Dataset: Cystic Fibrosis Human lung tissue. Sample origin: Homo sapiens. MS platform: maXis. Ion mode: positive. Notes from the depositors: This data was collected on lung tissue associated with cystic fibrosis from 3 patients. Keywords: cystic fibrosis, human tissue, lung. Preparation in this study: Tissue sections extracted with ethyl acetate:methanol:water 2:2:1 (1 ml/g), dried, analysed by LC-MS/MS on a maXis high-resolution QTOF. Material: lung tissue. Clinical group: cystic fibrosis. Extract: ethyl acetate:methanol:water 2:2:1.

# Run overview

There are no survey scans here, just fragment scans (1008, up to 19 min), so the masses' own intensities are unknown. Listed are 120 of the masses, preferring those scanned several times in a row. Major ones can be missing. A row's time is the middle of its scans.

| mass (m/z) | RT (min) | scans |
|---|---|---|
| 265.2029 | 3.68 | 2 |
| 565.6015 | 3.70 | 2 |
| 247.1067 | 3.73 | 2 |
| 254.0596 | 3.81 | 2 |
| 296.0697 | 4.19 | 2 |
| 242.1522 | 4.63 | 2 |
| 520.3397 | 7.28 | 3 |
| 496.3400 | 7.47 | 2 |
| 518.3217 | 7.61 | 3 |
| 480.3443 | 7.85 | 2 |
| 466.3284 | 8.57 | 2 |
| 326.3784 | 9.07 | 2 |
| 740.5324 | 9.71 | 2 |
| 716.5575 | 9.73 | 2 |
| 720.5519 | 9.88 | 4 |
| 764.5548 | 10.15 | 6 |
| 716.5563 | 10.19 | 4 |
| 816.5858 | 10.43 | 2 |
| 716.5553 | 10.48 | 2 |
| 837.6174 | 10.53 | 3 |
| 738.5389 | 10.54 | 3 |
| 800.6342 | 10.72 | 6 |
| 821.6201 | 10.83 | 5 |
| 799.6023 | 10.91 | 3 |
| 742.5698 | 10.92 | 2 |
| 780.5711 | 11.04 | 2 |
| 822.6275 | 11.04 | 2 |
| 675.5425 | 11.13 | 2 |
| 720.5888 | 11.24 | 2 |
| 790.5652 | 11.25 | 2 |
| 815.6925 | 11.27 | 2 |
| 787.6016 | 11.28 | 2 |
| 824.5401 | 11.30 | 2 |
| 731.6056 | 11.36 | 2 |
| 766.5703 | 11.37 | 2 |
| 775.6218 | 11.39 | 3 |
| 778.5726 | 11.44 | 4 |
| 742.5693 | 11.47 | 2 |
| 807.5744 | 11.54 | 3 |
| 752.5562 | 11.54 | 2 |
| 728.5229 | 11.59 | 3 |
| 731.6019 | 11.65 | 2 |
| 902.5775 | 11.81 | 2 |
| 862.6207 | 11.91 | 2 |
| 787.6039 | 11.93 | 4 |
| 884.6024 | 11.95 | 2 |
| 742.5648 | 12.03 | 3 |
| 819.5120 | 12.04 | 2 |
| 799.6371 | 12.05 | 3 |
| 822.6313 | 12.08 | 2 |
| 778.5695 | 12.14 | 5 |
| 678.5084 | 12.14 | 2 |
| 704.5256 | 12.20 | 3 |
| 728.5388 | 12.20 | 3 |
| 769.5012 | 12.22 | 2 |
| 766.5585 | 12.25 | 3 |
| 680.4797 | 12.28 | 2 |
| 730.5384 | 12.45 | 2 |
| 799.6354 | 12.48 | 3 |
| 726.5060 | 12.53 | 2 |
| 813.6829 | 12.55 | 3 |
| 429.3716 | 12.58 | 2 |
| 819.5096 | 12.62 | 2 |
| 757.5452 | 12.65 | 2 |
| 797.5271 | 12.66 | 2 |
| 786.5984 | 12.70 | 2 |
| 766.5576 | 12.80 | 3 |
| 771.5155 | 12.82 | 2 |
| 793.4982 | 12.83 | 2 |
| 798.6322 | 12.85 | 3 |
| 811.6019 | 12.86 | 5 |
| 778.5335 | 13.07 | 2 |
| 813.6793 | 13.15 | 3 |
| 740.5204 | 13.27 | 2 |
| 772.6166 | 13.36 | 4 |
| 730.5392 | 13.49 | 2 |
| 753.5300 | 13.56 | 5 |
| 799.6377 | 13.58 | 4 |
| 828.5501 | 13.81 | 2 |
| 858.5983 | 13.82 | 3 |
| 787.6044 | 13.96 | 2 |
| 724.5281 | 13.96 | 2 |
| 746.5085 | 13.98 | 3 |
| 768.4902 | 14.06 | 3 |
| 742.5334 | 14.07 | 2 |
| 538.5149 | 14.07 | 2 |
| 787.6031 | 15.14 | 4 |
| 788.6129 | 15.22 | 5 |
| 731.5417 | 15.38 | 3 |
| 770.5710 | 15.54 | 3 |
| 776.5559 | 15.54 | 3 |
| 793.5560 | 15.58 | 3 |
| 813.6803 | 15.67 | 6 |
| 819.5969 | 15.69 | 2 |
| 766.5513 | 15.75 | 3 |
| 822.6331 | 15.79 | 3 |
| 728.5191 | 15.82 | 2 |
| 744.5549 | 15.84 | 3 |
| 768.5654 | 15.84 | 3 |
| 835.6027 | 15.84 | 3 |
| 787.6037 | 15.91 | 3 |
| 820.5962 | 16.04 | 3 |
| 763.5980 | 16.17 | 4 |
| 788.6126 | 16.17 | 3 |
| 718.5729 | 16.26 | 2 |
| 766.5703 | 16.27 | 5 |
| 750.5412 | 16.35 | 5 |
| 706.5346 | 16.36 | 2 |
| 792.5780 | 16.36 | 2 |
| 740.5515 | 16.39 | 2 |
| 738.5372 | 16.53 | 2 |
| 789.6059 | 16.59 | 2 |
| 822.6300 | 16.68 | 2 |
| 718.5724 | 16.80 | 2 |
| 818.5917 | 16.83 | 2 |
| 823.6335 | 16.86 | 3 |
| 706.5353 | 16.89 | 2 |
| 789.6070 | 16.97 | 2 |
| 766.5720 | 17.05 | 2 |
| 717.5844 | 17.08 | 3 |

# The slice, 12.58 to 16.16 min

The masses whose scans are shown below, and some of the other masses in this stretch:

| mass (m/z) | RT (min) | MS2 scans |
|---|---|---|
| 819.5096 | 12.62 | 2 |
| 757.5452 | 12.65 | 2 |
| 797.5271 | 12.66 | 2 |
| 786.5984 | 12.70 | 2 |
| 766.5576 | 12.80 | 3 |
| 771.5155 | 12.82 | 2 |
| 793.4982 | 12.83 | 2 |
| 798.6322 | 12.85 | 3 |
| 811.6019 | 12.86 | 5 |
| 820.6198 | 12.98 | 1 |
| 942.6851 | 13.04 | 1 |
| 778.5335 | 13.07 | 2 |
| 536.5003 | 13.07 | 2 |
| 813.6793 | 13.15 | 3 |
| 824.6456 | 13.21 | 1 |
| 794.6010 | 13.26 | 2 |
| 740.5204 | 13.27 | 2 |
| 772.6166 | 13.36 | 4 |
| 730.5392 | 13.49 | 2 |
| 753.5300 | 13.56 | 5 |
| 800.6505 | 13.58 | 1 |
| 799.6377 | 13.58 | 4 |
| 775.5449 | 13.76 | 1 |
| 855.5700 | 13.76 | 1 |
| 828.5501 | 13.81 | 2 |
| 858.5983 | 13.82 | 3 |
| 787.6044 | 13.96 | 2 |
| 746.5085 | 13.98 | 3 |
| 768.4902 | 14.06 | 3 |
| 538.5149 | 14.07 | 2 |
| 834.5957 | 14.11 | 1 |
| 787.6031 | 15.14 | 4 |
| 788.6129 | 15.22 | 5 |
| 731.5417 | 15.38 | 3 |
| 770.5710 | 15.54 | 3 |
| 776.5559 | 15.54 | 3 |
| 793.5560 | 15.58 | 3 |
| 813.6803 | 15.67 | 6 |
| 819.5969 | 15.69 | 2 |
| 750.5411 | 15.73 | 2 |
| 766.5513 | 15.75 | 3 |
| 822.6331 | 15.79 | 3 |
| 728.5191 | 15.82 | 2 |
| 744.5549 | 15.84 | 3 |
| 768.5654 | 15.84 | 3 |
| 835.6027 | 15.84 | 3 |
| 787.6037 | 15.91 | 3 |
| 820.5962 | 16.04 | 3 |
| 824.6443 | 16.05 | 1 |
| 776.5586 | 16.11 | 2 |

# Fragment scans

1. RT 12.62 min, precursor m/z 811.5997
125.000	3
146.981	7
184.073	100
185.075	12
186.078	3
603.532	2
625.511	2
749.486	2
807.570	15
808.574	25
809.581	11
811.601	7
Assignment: A weak lead: PC 38:4, C46H84NO8P, [M+H]+. The selected precursor is its M+1 isotope peak.

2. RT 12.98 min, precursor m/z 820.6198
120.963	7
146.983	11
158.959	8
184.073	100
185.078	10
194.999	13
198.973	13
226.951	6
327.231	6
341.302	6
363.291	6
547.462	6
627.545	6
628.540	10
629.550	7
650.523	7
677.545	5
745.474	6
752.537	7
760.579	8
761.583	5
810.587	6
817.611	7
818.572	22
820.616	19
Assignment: Ion C48H87NO7P+, likely [M+H]+ of C48H86NO7P; structure open.
Fragment ions: 341.302: C21H41O3+ | 628.540: C37H75NO4P+ | 629.550: C41H73O4+ | 650.523: C39H73NO4P+ | 761.583: C46H82O6P+ (C2H5NO lost) | 820.616: C48H87NO7P+ precursor

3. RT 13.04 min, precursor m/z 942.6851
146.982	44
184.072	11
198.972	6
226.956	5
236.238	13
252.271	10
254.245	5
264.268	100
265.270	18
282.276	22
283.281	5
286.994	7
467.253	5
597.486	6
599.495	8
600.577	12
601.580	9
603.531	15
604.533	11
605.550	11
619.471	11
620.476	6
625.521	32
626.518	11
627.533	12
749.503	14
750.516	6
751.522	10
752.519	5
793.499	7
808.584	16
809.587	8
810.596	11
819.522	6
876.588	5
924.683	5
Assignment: Probably Hex2Cer 40:3;O2, C52H95NO13, as [M+H]+.
Fragment ions: 236.238: C16H30N+ | 254.245: C16H32NO+ | 264.268: C18H34N+ | 282.276: C18H36NO+ | 467.253: C32H35O3+ | 603.531: C39H71O4+ | 604.533: C38H70NO4+ | 605.550: C39H73O4+ | 619.471: C34H67O9+ | 620.476: C33H66NO9+ | 627.533: C41H71O4+ | 749.503: C39H73O13+ | 751.522: C39H75O13+ | 752.519: C38H74NO13+ | 809.587: C50H81O8+ | 810.596: C42H84NO13+

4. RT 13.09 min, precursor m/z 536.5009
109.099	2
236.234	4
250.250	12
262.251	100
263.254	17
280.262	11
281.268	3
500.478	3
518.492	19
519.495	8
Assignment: A weak lead: Cer 34:2;O2, C34H65NO3, [M+H]+.
Fragment ions: 262.251: C18H32N+ | 280.262: C18H34NO+ | 518.492: C34H64NO2+ (H2O lost)

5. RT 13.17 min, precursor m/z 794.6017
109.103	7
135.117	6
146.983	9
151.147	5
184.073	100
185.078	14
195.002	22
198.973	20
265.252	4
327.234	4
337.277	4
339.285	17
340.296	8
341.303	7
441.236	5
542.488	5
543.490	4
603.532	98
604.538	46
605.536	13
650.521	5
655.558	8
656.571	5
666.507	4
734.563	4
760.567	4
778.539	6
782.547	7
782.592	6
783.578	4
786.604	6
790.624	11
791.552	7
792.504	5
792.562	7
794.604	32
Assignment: A weak lead: PC O-38:5, C46H84NO7P, [M+H]+. A better scan would help confirm this.
Fragment ions: 135.117: C10H15+ | 151.147: C11H19+ | 265.252: C18H33O+ | 341.303: C21H41O3+ | 441.236: C23H38O6P+ | 603.532: C39H71O4+ | 650.521: C39H73NO4P+ | 656.571: C39H79NO4P+ | 794.604: C46H85NO7P+ precursor

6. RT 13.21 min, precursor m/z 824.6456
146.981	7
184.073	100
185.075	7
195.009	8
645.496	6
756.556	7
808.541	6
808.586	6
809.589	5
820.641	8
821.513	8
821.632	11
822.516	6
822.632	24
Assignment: Ion C48H91NO7P+, likely [M+H]+ of C48H90NO7P; structure open.

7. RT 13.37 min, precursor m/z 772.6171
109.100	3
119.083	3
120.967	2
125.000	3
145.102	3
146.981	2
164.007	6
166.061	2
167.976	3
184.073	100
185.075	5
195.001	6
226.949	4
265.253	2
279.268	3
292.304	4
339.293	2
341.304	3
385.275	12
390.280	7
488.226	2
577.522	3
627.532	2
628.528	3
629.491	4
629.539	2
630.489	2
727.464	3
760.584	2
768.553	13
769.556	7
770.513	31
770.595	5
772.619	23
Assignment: Ion C44H87NO7P+, likely [M+H]+ of C44H86NO7P; structure open. Class: Glycerophospholipids.
Fragment ions: 390.280: C27H36NO+ | 772.619: C44H87NO7P+ precursor

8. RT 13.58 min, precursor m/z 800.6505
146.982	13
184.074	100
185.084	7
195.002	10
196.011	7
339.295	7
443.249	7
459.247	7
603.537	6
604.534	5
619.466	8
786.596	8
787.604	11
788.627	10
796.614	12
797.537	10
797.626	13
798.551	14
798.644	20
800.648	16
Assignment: Probably PC O-38:2, C46H90NO7P, as [M+H]+.
Fragment ions: 603.537: C39H71O4+ | 619.466: C34H68O7P+ | 800.648: C46H91NO7P+ precursor

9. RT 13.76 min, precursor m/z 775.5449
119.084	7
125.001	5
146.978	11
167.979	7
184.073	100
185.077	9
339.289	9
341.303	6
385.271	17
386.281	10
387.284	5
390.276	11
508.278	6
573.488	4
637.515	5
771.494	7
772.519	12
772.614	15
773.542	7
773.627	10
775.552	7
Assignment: Tentative composition C45H77NO7P+. The selected precursor is its M+1 isotope peak.

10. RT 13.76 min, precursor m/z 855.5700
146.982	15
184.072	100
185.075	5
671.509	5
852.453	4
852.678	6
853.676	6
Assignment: Tentative composition C48H82NNaO8P+. The selected precursor is its M+1 isotope peak.

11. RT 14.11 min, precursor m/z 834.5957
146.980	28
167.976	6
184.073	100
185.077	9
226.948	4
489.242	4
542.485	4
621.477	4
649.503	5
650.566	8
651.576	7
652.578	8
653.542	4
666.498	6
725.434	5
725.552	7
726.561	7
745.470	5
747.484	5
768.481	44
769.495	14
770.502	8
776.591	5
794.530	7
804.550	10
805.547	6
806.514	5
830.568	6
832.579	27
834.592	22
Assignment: The ion is C48H85NO8P+. A better scan would help confirm this.

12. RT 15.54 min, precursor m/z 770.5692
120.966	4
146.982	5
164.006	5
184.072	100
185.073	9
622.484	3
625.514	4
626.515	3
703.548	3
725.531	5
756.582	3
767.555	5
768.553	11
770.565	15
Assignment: Ion C43H81NO8P+, likely [M+H]+ of C43H80NO8P; structure open. Class: Glycerophospholipids.

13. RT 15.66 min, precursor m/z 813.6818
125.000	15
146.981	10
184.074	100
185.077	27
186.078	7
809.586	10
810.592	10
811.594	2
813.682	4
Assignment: Ion C47H94N2O6P+, likely [M+H]+ of C47H93N2O6P; structure open. Class: Sphingolipids.

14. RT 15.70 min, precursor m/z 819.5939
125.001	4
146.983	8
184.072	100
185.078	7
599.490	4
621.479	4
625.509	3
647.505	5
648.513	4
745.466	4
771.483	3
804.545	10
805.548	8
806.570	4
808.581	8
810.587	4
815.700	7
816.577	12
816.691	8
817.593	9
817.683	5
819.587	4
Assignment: Probably SM 42:7;O3, C47H83N2O7P, as [M+H]+. A better scan would help confirm this.
Fragment ions: 647.505: C36H72O7P+

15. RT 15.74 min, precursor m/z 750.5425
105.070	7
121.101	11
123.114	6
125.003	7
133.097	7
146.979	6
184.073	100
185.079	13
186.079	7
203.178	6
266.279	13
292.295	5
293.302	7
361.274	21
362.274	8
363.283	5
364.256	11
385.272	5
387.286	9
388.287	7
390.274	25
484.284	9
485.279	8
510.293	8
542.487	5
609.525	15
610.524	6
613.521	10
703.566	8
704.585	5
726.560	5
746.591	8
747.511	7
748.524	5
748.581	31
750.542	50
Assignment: Tentative composition C43H77NO7P+. Class: Glycerophospholipids.
Fragment ions: 105.070: C8H9+ | 121.101: C9H13+ | 203.178: C15H23+ | 361.274: C23H37O3+ | 387.286: C25H39O3+ | 390.274: C20H41NO4P+ | 484.284: C25H43NO6P+ | 510.293: C27H45NO6P+ | 609.525: C41H69O3+ | 613.521: C40H69O4+ | 750.542: C43H77NO7P+ precursor

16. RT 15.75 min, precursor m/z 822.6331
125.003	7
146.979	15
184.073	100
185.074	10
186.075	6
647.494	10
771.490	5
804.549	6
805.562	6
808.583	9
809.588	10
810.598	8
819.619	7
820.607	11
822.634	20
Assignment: A weak lead: PC O-40:5, C48H88NO7P, [M+H]+. A better scan would help confirm this.
Fragment ions: 647.494: C36H72O7P+ | 822.634: C48H89NO7P+ precursor

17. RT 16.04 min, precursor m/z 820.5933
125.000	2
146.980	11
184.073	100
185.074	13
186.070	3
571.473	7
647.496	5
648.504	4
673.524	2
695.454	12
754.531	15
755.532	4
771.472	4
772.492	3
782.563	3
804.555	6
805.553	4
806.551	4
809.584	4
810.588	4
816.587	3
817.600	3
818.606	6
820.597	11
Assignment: Tentative composition C46H88KNO6P+. This ion alone may not settle the call.
Fragment ions: 754.531: C44H78KNO4P+ | 820.597: C46H88KNO6P+ precursor

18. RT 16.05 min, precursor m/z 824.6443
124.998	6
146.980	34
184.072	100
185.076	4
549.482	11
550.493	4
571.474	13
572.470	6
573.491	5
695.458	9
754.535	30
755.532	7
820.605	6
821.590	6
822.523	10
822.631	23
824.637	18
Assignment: Tentative composition C48H91NO7P+. A better scan would help confirm this.
Fragment ions: 550.493: C31H69NO4P+ | 571.474: C37H63O4+

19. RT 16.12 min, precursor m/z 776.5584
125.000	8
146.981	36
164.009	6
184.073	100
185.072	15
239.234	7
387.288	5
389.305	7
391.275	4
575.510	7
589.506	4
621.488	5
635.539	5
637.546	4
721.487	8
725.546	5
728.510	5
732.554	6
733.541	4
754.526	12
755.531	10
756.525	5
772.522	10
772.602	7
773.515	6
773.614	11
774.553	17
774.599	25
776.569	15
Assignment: Tentative composition C45H79NO7P+.
Fragment ions: 164.009: C4H7NO4P+ | 387.288: C25H39O3+ | 389.305: C25H41O3+ | 635.539: C43H71O3+

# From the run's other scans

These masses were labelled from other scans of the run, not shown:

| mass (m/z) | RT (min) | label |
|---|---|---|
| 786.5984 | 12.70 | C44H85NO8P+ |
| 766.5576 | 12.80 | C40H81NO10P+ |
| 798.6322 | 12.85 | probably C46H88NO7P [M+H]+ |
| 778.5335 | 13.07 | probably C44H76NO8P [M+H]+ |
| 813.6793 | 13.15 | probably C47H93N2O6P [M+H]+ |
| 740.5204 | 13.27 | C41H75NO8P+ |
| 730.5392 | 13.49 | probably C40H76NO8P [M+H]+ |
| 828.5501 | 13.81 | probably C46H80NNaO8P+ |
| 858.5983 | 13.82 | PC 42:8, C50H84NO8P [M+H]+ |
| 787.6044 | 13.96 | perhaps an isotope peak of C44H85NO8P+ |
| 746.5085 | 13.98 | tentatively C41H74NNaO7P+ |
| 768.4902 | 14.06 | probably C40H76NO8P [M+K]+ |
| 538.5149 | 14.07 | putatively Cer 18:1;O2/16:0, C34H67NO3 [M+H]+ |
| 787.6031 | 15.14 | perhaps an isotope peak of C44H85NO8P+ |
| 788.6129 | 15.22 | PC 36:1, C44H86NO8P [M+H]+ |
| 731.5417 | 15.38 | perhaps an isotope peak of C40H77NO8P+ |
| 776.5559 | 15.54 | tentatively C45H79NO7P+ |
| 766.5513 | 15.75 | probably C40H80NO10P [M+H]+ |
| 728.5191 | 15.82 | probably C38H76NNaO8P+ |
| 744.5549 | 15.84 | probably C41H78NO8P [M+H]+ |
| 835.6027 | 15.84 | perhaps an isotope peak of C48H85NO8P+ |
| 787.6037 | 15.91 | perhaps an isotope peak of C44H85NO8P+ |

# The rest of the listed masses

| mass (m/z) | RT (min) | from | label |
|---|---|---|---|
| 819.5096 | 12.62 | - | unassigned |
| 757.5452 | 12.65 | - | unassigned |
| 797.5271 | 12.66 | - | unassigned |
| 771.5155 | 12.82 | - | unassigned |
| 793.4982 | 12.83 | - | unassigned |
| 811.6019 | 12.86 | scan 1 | perhaps an isotope peak of C46H85NO8P+ |
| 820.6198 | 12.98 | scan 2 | probably C48H86NO7P [M+H]+ |
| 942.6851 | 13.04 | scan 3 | likely Hex2Cer 40:3;O2, C52H95NO13 [M+H]+ |
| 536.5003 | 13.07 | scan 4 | tentatively Cer 34:2;O2, C34H65NO3 [M+H]+ |
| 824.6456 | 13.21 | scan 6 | probably C48H90NO7P [M+H]+ |
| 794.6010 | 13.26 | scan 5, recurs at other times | tentatively PC O-38:5, C46H84NO7P [M+H]+ (perhaps background, or a peak's tail) |
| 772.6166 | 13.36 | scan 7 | probably C44H86NO7P [M+H]+ |
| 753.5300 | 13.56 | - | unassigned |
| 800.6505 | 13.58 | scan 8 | likely PC O-38:2, C46H90NO7P [M+H]+ |
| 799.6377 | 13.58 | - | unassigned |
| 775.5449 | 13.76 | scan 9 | perhaps an isotope peak of C45H77NO7P+ |
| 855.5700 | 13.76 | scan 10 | perhaps an isotope peak of C48H82NNaO8P+ |
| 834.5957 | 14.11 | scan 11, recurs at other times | probably C48H85NO8P+ (perhaps background, or a peak's tail) |
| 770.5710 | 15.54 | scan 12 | probably C43H80NO8P [M+H]+ |
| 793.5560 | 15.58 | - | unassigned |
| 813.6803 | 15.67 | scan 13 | probably C47H93N2O6P [M+H]+ |
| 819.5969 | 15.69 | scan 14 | likely SM 42:7;O3, C47H83N2O7P [M+H]+ |
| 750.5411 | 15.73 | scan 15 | tentatively C43H77NO7P+ |
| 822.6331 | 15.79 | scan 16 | tentatively PC O-40:5, C48H88NO7P [M+H]+ |
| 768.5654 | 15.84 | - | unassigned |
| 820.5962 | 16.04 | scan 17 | tentatively C46H88KNO6P+ |
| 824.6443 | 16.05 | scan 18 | tentatively C48H91NO7P+ |
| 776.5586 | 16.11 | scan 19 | tentatively C45H79NO7P+ |